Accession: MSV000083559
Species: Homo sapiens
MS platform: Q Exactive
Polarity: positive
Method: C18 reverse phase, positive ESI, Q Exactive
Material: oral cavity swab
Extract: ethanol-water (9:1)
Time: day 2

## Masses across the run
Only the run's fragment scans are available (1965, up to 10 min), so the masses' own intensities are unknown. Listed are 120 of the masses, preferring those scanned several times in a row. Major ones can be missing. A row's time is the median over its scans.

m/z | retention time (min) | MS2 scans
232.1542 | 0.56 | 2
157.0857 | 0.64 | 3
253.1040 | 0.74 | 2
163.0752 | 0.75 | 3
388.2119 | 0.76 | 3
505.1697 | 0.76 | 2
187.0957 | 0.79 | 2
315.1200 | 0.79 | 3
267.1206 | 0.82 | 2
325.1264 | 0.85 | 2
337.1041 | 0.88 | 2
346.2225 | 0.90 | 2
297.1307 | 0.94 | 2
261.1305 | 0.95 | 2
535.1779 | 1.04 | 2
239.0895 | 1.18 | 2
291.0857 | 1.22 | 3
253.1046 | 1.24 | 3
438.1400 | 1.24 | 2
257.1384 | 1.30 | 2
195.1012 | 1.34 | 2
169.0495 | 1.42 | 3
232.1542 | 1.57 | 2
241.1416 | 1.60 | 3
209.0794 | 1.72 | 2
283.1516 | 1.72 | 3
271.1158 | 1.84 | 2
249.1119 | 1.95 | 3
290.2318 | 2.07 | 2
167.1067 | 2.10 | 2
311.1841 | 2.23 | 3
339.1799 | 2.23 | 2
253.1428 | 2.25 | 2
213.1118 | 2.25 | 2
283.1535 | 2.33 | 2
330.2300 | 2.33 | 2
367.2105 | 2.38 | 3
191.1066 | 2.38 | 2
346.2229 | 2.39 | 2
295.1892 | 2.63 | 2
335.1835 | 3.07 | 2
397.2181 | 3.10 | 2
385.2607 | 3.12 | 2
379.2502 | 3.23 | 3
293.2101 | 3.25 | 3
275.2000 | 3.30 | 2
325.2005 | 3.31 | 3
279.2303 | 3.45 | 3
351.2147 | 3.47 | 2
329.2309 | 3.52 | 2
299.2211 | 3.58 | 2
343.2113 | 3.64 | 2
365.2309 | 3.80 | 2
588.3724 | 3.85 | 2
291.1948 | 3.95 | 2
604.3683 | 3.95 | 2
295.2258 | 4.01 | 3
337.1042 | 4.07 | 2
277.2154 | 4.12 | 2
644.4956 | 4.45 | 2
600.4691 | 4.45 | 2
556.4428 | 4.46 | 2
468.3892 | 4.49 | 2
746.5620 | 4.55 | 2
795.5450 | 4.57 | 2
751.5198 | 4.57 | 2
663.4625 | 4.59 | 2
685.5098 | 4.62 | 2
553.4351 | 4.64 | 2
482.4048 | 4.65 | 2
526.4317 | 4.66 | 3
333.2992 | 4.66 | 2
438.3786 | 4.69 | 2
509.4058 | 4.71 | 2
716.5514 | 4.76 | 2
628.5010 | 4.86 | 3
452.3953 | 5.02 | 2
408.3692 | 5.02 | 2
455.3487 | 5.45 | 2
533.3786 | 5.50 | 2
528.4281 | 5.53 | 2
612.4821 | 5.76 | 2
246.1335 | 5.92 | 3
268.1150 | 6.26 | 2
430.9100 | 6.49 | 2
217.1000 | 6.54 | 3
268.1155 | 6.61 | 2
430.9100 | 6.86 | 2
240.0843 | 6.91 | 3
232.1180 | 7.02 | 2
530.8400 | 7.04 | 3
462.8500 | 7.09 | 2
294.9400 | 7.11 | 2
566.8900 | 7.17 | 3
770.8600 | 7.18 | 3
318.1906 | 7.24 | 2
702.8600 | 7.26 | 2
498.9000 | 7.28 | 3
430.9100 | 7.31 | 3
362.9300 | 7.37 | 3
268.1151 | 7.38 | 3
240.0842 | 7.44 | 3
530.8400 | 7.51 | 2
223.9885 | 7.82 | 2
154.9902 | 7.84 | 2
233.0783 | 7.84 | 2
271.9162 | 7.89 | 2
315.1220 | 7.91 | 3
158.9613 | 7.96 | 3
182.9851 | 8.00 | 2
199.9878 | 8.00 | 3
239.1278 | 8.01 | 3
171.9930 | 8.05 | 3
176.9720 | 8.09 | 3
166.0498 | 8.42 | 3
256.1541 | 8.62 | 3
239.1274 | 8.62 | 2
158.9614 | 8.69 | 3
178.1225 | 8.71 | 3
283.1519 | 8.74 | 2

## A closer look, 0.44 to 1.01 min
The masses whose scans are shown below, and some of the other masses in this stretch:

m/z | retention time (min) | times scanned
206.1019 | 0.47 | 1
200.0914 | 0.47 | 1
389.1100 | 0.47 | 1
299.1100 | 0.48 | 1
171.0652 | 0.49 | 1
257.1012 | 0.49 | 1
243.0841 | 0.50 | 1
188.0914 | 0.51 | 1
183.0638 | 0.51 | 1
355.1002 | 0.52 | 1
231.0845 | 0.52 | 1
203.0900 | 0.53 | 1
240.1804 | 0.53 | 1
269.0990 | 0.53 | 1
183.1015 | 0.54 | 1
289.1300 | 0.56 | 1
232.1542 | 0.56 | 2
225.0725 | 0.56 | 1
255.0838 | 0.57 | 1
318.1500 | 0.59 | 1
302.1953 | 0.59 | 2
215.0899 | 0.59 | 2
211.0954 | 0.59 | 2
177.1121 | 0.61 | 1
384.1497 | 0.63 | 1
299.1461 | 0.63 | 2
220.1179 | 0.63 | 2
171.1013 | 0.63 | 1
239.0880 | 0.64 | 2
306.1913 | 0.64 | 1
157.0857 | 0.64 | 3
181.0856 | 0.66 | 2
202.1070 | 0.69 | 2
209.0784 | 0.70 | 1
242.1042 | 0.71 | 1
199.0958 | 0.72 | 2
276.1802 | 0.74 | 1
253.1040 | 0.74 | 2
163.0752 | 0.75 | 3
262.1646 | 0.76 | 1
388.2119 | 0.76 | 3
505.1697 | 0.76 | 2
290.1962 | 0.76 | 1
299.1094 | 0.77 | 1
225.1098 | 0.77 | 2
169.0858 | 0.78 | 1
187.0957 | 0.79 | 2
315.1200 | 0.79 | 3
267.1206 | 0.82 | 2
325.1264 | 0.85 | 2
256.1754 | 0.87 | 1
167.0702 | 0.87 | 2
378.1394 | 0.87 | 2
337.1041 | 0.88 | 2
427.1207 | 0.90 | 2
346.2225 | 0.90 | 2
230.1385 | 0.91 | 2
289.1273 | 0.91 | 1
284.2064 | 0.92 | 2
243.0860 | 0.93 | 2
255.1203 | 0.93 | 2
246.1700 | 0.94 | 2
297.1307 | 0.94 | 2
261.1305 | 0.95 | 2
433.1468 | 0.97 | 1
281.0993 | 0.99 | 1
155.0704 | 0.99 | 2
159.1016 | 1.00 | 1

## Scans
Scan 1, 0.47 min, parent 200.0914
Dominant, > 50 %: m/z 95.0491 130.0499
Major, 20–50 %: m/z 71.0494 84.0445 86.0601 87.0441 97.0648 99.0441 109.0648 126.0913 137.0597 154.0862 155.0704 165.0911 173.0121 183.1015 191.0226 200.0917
C9H14NO4+; most likely C9H13NO4 as [M+H]+. No structure assigned. Confidence 0.82.
Peak assignments: 71.0494: C4H7O+; 84.0445: C4H6NO+; 86.0601: C4H8NO+; 87.0441: C4H7O2+; 95.0491: C6H7O+; 97.0648: C6H9O+; 99.0441: C5H7O2+; 109.0648: C7H9O+ (C2H5NO3 lost); 126.0913: C7H12NO+ (C2H2O3 lost); 130.0499: C5H8NO3+ (C4H6O lost); 137.0597: C8H9O2+ (CH5NO2 lost); 154.0862: C8H12NO2+ (CH2O2 lost); 155.0704: C8H11O3+ (CH3NO lost); 200.0917: precursor
Structure candidates for C9H13NO4 [M+H]+, most likely first: 1-butanoyl-5-oxopyrrolidine-2-carboxylic acid, CCCC(=O)N1C(=O)CCC1C(=O)O 0.10; none of these 0.90

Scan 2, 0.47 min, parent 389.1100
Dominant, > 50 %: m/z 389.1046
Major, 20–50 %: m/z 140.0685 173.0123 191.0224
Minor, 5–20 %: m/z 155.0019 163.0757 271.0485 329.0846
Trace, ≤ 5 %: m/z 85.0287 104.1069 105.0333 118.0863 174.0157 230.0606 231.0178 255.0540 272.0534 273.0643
Small ions: 118.0863 C5H12NO2+, 104.1069 C5H14NO+, 85.0287 C4H5O2+.

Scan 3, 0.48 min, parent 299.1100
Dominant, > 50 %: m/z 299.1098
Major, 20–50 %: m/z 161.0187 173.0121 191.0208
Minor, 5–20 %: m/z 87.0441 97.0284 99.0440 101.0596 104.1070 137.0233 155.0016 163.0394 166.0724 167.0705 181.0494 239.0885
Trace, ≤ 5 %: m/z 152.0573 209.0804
Ion formula probably C12H20NaO7+. Another ion of the same compound would help confirm this.

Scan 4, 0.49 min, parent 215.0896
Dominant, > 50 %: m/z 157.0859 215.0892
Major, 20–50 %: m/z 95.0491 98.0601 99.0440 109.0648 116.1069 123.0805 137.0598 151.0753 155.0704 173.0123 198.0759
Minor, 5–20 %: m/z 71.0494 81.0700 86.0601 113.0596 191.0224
Small ions: 86.0601 C4H8NO+, 81.0700 C6H9+.

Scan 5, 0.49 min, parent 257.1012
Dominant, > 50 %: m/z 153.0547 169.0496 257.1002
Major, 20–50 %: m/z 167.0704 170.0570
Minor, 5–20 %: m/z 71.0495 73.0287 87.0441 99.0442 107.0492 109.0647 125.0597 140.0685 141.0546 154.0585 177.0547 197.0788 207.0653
Ion formula probably C12H17O6+. Confidence 0.56.
Peak assignments: 71.0495: C4H7O+; 73.0287: C3H5O2+; 87.0441: C4H7O2+; 99.0442: C5H7O2+; 107.0492: C7H7O+; 109.0647: C7H9O+; 125.0597: C7H9O2+; 141.0546: C7H9O3+; 153.0547: C8H9O3+; 167.0704: C9H11O3+ (C3H6O3 lost); 169.0496: C8H9O4+ (C4H8O2 lost); 170.0570: C8H10O4+•; 177.0547: C10H9O3+; 207.0653: C11H11O4+; 257.1002: precursor

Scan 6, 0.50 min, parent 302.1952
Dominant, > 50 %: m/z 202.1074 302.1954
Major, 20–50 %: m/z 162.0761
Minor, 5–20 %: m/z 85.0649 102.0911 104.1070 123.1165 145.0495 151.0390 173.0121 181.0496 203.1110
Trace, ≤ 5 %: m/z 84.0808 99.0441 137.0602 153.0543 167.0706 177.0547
Likely CC1(C)CC(O)CC(C)(C)N1CCOC(=O)CCC(=O)O (C15H27NO5, [M+H]+). Confidence 0.70.
Peak assignments: 84.0808: C5H10N+ tetrahydropyridinium (piperidine type); 85.0649: C5H9O+; 99.0441: C5H7O2+; 102.0911: C5H12NO+; 104.1070: C5H14NO+; 123.1165: C9H15+; 137.0602: C8H9O2+; 145.0495: C6H9O4+ (piece *CCOC(=O)CCC(=O)O); 151.0390: C8H7O3+; 153.0543: C8H9O3+; 162.0761: C6H12NO4+; 202.1074: C9H16NO4+; 302.1954: precursor
Structure candidates for C15H27NO5 [M+H]+, most likely first: CC1(C)CC(O)CC(C)(C)N1CCOC(=O)CCC(=O)O 0.70; none of these 0.30

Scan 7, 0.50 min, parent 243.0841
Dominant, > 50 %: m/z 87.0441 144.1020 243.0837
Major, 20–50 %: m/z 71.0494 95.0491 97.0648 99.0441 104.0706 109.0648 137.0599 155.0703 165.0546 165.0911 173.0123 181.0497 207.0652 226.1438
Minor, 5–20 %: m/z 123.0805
Ion formula C9H16NaO6+; adduct and structure open. Another ion of the same compound would help confirm this. Confidence 0.95.
Peak assignments: 71.0494: C4H7O+; 87.0441: C4H7O2+; 95.0491: C6H7O+; 97.0648: C6H9O+; 99.0441: C5H7O2+; 109.0648: C7H9O+; 137.0599: C8H9O2+; 155.0703: C8H11O3+; 165.0546: C9H9O3+; 243.0837: precursor

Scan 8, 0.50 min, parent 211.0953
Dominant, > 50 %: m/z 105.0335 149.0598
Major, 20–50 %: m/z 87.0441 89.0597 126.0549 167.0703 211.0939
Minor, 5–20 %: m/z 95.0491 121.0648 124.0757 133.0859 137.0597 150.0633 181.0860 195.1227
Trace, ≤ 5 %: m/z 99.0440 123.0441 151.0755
C11H15O4+; most likely C11H14O4 as [M+H]+. No structure assigned. Confidence 0.87.
Peak assignments: 87.0441: C4H7O2+; 89.0597: C4H9O2+; 95.0491: C6H7O+; 99.0440: C5H7O2+; 105.0335: C7H5O+; 121.0648: C8H9O+ (C3H6O3 lost); 123.0441: C7H7O2+ (C4H8O2 lost); 137.0597: C8H9O2+ (C3H6O2 lost); 149.0598: C9H9O2+ (C2H6O2 lost); 151.0755: C9H11O2+ (C2H4O2 lost); 167.0703: C9H11O3+ (C2H4O lost); 181.0860: C10H13O3+ (CH2O lost)
Structure candidates for C11H14O4 [M+H]+, most likely first: 2-(2-Hydroxyethoxy)ethyl benzoate, O=C(OCCOCCO)c1ccccc1 0.48; none of these 0.52

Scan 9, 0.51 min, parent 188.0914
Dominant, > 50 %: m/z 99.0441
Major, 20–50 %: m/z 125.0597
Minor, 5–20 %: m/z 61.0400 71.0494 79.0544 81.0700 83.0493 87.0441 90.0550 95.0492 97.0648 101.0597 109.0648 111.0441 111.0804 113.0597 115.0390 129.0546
[M+H]+ of C8H13NO4; best candidate, uncertain: 2-(4-oxopentanoylamino)propanoic acid, CC(=O)CCC(=O)NC(C)C(=O)O. Confidence 0.59.
Peak assignments: 71.0494: C4H7O+; 79.0544: C6H7+; 81.0700: C6H9+; 83.0493: C5H7O+; 87.0441: C4H7O2+; 90.0550: C3H8NO2+ (C5H6O2 lost); 95.0492: C6H7O+ (C2H7NO3 lost); 97.0648: C6H9O+ (C2H5NO3 lost); 99.0441: C5H7O2+ (C3H7NO2 lost); 101.0597: C5H9O2+ (C3H5NO2 lost); 109.0648: C7H9O+ (CH5NO3 lost); 111.0441: C6H7O2+ (C2H7NO2 lost); 111.0804: C7H11O+ (CH3NO3 lost); 113.0597: C6H9O2+ (C2H5NO2 lost); 115.0390: C5H7O3+ (C3H7NO lost); 125.0597: C7H9O2+ (CH5NO2 lost); 129.0546: C6H9O3+ (C2H5NO lost)
Structure candidates for C8H13NO4 [M+H]+, most likely first: 2-(4-oxopentanoylamino)propanoic acid, CC(=O)CCC(=O)NC(C)C(=O)O 0.59; none of these 0.41

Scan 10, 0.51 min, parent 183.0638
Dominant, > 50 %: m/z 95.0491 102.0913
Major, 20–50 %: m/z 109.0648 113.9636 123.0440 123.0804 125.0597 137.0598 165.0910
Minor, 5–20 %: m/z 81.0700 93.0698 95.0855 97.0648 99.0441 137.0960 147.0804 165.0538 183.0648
Ion formula C9H11O4+; adduct and structure open. Confidence 0.92.
Peak assignments: 81.0700: C6H9+; 93.0698: C7H9+ (C2H2O4 lost); 95.0491: C6H7O+ (C3H4O3 lost); 95.0855: C7H11+ (C2O4 lost); 97.0648: C6H9O+ (C3H2O3 lost); 99.0441: C5H7O2+ (C4H4O2 lost); 109.0648: C7H9O+ (C2H2O3 lost); 123.0440: C7H7O2+ (C2H4O2 lost); 125.0597: C7H9O2+ (C2H2O2 lost); 137.0598: C8H9O2+ (CH2O2 lost); 165.0538: C9H9O3+ (H2O lost); 183.0648: precursor

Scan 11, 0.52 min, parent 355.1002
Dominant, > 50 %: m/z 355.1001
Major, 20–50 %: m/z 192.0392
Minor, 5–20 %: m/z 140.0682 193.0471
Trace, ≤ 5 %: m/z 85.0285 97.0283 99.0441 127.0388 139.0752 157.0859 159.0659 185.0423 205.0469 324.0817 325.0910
C14H20NaO9+; most likely C14H20O9 as [M+Na]+. No structure assigned. Confidence 0.82.
Peak assignments: 85.0285: C4H5O2+; 97.0283: C5H5O2+; 99.0441: C5H7O2+; 127.0388: C6H7O3+; 139.0752: C8H11O2+; 157.0859: C8H13O3+; 159.0659: C7H11O4+; 185.0423: C6H10NaO5+; 192.0392: C8H9NaO4+•; 193.0471: C8H10NaO4+; 205.0469: C9H10NaO4+; 324.0817: C13H17NaO8+•; 325.0910: C13H18NaO8+ (CH2O lost); 355.1001: precursor
Structure candidates for C14H20O9 [M+Na]+, most likely first: Leonuriside A, COc1cc(O)cc(OC)c1OC1OC(CO)C(O)C(O)C1O 0.08; Koaburaside, COc1cc(OC2OC(CO)C(O)C(O)C2O)cc(OC)c1O 0.05; none of these 0.87

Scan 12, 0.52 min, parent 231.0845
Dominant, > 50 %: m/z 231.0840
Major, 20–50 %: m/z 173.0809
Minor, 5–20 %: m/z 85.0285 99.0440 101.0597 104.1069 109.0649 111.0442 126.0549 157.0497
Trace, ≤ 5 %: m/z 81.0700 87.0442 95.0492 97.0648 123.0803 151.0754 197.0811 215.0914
Ion formula probably C8H16NaO6+. This scan alone may not settle the call. Confidence 0.71.
Peak assignments: 81.0700: C6H9+; 85.0285: C4H5O2+; 87.0442: C4H7O2+; 95.0492: C6H7O+; 97.0648: C6H9O+; 99.0440: C5H7O2+; 101.0597: C5H9O2+; 109.0649: C7H9O+; 111.0442: C6H7O2+; 157.0497: C7H9O4+; 173.0809: C8H13O4+; 231.0840: precursor

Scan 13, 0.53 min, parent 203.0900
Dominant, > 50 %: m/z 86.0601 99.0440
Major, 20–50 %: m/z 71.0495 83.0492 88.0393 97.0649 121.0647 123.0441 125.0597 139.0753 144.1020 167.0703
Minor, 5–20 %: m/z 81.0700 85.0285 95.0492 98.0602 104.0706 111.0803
Ion formula C9H15O5+; adduct and structure open. This scan alone may not settle the call. Confidence 0.93.
Peak assignments: 71.0495: C4H7O+; 81.0700: C6H9+; 83.0492: C5H7O+; 85.0285: C4H5O2+; 95.0492: C6H7O+; 97.0649: C6H9O+; 99.0440: C5H7O2+; 111.0803: C7H11O+ (C2H4O4 lost); 121.0647: C8H9O+; 123.0441: C7H7O2+; 125.0597: C7H9O2+ (C2H6O3 lost); 139.0753: C8H11O2+ (CH2O2 + H2O lost); 167.0703: C9H11O3+ (2 H2O lost)

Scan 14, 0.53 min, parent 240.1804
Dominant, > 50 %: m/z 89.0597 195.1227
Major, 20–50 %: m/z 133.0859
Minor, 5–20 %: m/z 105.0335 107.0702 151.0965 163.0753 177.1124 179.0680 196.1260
Likely 3,6,9,12-Tetraoxatetradecan-1-ol, CCOCCOCCOCCOCCO (C10H22O5, [M+NH4]+). Confidence 0.72. Class: Organooxygen compounds.
Peak assignments: 89.0597: C4H9O2+; 107.0702: C4H11O3+ (piece *OCCOCCO); 151.0965: C6H15O4+ (piece *OCCOCCOCCO); 177.1124: C8H17O4+; 195.1227: C8H19O5+ (C2H7N lost)
Structure candidates for C10H22O5 [M+NH4]+, most likely first: 3,6,9,12-Tetraoxatetradecan-1-ol, CCOCCOCCOCCOCCO 0.72; none of these 0.28

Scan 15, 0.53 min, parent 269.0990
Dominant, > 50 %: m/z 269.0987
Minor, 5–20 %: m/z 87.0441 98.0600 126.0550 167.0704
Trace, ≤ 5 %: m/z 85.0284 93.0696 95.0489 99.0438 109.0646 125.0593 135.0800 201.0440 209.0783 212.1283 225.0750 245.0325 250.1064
Ion formula probably C11H18NaO6+. This scan alone may not settle the call. Confidence 0.79.
Peak assignments: 85.0284: C4H5O2+; 87.0441: C4H7O2+; 93.0696: C7H9+; 95.0489: C6H7O+; 99.0438: C5H7O2+; 109.0646: C7H9O+; 125.0593: C7H9O2+; 167.0704: C9H11O3+; 209.0783: C9H14NaO4+ (C2H4O2 lost); 269.0987: precursor

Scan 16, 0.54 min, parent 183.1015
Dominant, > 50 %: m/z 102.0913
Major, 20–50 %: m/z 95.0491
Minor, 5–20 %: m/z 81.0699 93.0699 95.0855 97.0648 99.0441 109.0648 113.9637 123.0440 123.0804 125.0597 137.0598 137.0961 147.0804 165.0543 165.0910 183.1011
Ion formula C10H15O3+; adduct and structure open. Possibly formed in the source. Some main peaks are unassigned, so the spectrum may be mixed.

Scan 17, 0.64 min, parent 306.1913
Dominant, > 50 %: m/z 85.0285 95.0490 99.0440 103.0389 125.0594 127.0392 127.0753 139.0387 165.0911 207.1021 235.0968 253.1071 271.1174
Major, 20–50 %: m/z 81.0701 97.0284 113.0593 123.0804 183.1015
Ion formula probably C14H28NO6+. This scan alone may not settle the call. Confidence 0.79.
Peak assignments: 81.0701: C6H9+; 85.0285: C4H5O2+; 95.0490: C6H7O+; 97.0284: C5H5O2+; 99.0440: C5H7O2+; 103.0389: C4H7O3+; 113.0593: C6H9O2+; 125.0594: C7H9O2+; 127.0392: C6H7O3+; 127.0753: C7H11O2+; 139.0387: C7H7O3+; 165.0911: C10H13O2+; 207.1021: C12H15O3+

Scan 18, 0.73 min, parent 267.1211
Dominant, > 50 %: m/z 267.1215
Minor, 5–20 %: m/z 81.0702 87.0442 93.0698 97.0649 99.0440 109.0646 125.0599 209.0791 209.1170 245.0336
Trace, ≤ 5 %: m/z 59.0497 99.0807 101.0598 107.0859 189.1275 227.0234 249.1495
Ion formula probably C12H20NaO5+. Confidence 0.59.
Peak assignments: 59.0497: C3H7O+; 81.0702: C6H9+; 87.0442: C4H7O2+; 93.0698: C7H9+; 97.0649: C6H9O+; 99.0440: C5H7O2+; 99.0807: C6H11O+; 101.0598: C5H9O2+; 107.0859: C8H11+; 109.0646: C7H9O+; 125.0599: C7H9O2+; 209.0791: C9H14NaO4+ (C3H6O lost); 209.1170: C12H17O3+; 267.1215: precursor

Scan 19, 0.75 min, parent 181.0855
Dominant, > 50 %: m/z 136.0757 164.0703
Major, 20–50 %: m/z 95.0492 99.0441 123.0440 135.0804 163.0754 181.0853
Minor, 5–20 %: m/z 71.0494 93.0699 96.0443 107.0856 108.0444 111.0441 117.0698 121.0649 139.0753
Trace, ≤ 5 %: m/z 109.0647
Ion formula C10H13O3+; adduct and structure open. This scan alone may not settle the call. Confidence 0.97.
Peak assignments: 71.0494: C4H7O+; 93.0699: C7H9+ (C3H4O3 lost); 95.0492: C6H7O+ (C4H6O2 lost); 99.0441: C5H7O2+ (C5H6O lost); 107.0856: C8H11+ (C2H2O3 lost); 109.0647: C7H9O+ (C3H4O2 lost); 111.0441: C6H7O2+ (C4H6O lost); 117.0698: C9H9+ (CH2O2 + H2O lost); 121.0649: C8H9O+ (C2H4O2 lost); 123.0440: C7H7O2+ (C3H6O lost); 139.0753: C8H11O2+ (C2H2O lost); 163.0754: C10H11O2+ (H2O lost); 181.0853: precursor

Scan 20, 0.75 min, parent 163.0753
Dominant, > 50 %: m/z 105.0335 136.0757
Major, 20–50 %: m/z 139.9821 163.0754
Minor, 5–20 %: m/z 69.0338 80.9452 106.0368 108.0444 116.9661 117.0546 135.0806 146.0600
Ion formula C10H11O2+; adduct and structure open. Possibly formed in the source. Some main peaks are unassigned, so the spectrum may be mixed.

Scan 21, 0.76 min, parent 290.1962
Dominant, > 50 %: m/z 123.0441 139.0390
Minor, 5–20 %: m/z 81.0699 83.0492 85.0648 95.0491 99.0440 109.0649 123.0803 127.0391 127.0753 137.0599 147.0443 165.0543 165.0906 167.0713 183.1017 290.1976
Ion formula probably C14H28NO5+. This scan alone may not settle the call. Confidence 0.79.
Peak assignments: 81.0699: C6H9+; 83.0492: C5H7O+; 85.0648: C5H9O+; 95.0491: C6H7O+; 99.0440: C5H7O2+; 109.0649: C7H9O+; 123.0441: C7H7O2+; 127.0391: C6H7O3+; 127.0753: C7H11O2+; 137.0599: C8H9O2+; 139.0390: C7H7O3+; 147.0443: C9H7O2+; 290.1976: precursor

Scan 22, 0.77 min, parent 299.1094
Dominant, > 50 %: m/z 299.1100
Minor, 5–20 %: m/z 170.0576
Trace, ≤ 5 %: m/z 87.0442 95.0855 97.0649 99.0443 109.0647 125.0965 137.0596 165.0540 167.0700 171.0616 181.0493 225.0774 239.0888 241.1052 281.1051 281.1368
Ion formula probably C12H20NaO7+. This scan alone may not settle the call. Confidence 0.83.
Peak assignments: 87.0442: C4H7O2+; 95.0855: C7H11+; 97.0649: C6H9O+; 99.0443: C5H7O2+; 109.0647: C7H9O+; 137.0596: C8H9O2+; 165.0540: C9H9O3+; 167.0700: C9H11O3+; 170.0576: C8H10O4+•; 181.0493: C9H9O4+; 225.0774: C11H13O5+; 239.0888: C10H16NaO5+ (C2H4O2 lost); 241.1052: C10H18NaO5+ (C2H2O2 lost); 299.1100: precursor
Structure candidates for C12H20O7 [M+Na]+, most likely first: Triethyl citrate, CCOC(=O)CC(O)(CC(=O)OCC)C(=O)OCC 0.24; 3R-[3R-(3R-Hydroxybutyryloxy)-butyryloxy)buteric acid, CC(O)CC(=O)OC(C)CC(=O)OC(C)CC(=O)O 0.03; none of these 0.73

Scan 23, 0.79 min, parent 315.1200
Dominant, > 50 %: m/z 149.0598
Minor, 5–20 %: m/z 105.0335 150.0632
Ion formula probably C18H19O5+. Another ion of the same compound would help confirm this. Confidence 0.53.
Peak assignments: 105.0335: C7H5O+; 149.0598: C9H9O2+

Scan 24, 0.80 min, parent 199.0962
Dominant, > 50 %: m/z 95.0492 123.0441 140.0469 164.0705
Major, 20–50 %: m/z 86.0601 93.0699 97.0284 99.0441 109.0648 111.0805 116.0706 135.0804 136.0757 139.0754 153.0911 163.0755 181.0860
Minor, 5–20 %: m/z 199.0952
C10H15O4+; most likely C10H14O4 as [M+H]+. No structure assigned. Confidence 0.95.
Peak assignments: 93.0699: C7H9+; 95.0492: C6H7O+; 97.0284: C5H5O2+; 99.0441: C5H7O2+; 109.0648: C7H9O+ (C3H6O3 lost); 111.0805: C7H11O+ (C3H4O3 lost); 123.0441: C7H7O2+ (C3H8O2 lost); 139.0754: C8H11O2+ (C2H4O2 lost); 140.0469: C7H8O3+•; 153.0911: C9H13O2+ (CH2O2 lost); 163.0755: C10H11O2+ (2 H2O lost); 181.0860: C10H13O3+ (H2O lost); 199.0952: precursor

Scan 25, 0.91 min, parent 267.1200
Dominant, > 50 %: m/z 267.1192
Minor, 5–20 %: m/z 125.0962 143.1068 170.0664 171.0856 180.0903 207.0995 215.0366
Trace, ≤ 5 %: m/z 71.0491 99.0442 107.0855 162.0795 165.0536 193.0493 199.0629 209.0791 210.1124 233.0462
C12H20NaO5+; most likely C12H20O5 as [M+Na]+. No structure assigned.

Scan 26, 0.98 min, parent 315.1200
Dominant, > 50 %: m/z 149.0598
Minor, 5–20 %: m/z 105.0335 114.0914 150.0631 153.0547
[M+H]+ of C18H18O5; best candidate, uncertain: Diethylene glycol dibenzoate, O=C(OCCOCCOC(=O)c1ccccc1)c1ccccc1. This scan alone may not settle the call. Confidence 0.58.
Peak assignments: 105.0335: C7H5O+; 149.0598: C9H9O2+; 153.0547: C8H9O3+
Structure candidates for C18H18O5 [M+H]+, most likely first: Diethylene glycol dibenzoate, O=C(OCCOCCOC(=O)c1ccccc1)c1ccccc1 0.58; none of these 0.42

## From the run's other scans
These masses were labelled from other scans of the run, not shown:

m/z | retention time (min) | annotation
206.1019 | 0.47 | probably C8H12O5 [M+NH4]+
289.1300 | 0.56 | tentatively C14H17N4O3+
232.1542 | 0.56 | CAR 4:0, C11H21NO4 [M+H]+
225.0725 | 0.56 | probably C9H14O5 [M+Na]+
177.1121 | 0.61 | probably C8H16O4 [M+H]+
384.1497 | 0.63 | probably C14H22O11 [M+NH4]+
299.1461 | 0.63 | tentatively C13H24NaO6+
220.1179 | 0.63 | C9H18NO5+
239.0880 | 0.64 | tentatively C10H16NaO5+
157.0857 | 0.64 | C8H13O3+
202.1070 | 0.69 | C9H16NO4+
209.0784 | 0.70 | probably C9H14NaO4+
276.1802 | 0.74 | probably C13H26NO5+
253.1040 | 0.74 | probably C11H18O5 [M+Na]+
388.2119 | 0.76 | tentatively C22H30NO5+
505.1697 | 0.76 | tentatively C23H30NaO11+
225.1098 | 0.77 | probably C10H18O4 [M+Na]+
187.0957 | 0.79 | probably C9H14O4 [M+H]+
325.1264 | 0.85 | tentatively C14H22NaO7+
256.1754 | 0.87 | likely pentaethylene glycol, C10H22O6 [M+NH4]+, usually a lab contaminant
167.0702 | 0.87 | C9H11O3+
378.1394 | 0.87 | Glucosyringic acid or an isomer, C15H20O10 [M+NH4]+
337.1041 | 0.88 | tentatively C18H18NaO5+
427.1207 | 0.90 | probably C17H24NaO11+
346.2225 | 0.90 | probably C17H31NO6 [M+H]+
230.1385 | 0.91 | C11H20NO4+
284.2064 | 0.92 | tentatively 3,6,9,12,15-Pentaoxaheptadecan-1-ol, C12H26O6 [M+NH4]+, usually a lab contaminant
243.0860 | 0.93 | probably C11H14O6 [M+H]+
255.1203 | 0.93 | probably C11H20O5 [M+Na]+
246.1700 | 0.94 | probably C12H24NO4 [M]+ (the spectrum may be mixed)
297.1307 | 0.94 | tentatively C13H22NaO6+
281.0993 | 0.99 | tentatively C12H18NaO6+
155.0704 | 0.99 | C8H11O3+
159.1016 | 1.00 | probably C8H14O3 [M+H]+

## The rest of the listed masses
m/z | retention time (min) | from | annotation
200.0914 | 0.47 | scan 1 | probably C9H13NO4 [M+H]+
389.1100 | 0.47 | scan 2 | unlabelled
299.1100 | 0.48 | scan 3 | tentatively C12H20NaO7+
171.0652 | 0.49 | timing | probably [M+H-NH3]+ of the molecule that gives 188.0914 (tentatively 2-(4-oxopentanoylamino)propanoic acid)
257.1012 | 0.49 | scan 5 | tentatively C12H17O6+
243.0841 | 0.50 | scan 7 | probably C9H16NaO6+
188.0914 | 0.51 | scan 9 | tentatively 2-(4-oxopentanoylamino)propanoic acid, C8H13NO4 [M+H]+
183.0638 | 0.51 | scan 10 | C9H11O4+
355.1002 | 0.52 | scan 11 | probably C14H20O9 [M+Na]+
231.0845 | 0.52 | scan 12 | tentatively C8H16NaO6+
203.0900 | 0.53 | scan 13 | probably C9H15O5+
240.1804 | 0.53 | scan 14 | likely 3,6,9,12-Tetraoxatetradecan-1-ol, C10H22O5 [M+NH4]+, usually a lab contaminant
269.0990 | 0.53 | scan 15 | tentatively C11H18NaO6+
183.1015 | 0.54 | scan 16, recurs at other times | probably C10H15O3+ (the spectrum may be mixed) (perhaps background, or a peak's tail)
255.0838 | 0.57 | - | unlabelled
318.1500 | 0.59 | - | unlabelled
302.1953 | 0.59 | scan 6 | likely CC1(C)CC(O)CC(C)(C)N1CCOC(=O)CCC(=O)O, C15H27NO5 [M+H]+, usually a lab contaminant
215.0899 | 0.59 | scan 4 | unlabelled
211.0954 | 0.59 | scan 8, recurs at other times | probably C11H14O4 [M+H]+ (perhaps background, or a peak's tail)
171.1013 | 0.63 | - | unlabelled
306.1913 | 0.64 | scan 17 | tentatively C14H28NO6+
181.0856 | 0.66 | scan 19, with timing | probably [M+H-H2O]+ of the molecule that gives 199.0958 (C10H14O4)
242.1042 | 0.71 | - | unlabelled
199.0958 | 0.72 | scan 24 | probably C10H14O4 [M+H]+
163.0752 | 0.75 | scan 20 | probably C10H11O2+ (the spectrum may be mixed)
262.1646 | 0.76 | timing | probably [M+NH4]+ of the molecule that gives 267.1206 (C12H20O5)
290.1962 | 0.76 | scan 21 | tentatively C14H28NO5+
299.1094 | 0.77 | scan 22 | tentatively C12H20NaO7+
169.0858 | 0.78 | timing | probably [M+H-H2O]+ of the molecule that gives 187.0957 (C9H14O4)
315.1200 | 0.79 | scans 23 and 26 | tentatively Diethylene glycol dibenzoate, C18H18O5 [M+H]+, usually a lab contaminant
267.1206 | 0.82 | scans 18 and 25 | probably C12H20O5 [M+Na]+
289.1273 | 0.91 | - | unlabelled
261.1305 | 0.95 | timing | probably [M+Na]+ of the molecule that gives 256.1754 (likely pentaethylene glycol), usually a lab contaminant
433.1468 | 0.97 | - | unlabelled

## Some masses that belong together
- At 0.51 min, 2 masses probably come from one molecule, tentatively 2-(4-oxopentanoylamino)propanoic acid (C8H13NO4): 188.0914 [M+H]+ and 171.0652 [M+H-NH3]+.
- At 0.72 min, 2 masses probably come from one molecule, C10H14O4: 199.0958 [M+H]+ and 181.0856 [M+H-H2O]+.
- At 0.79 min, 2 masses probably come from one molecule, C9H14O4: 187.0957 [M+H]+ and 169.0858 [M+H-H2O]+.
- At 0.82 min, 2 masses probably come from one molecule, C12H20O5: 267.1206 [M+Na]+ and 262.1646 [M+NH4]+.
- At 0.87 min, 2 masses probably come from one molecule, likely pentaethylene glycol (C10H22O6), usually a lab contaminant: 256.1754 [M+NH4]+ and 261.1305 [M+Na]+.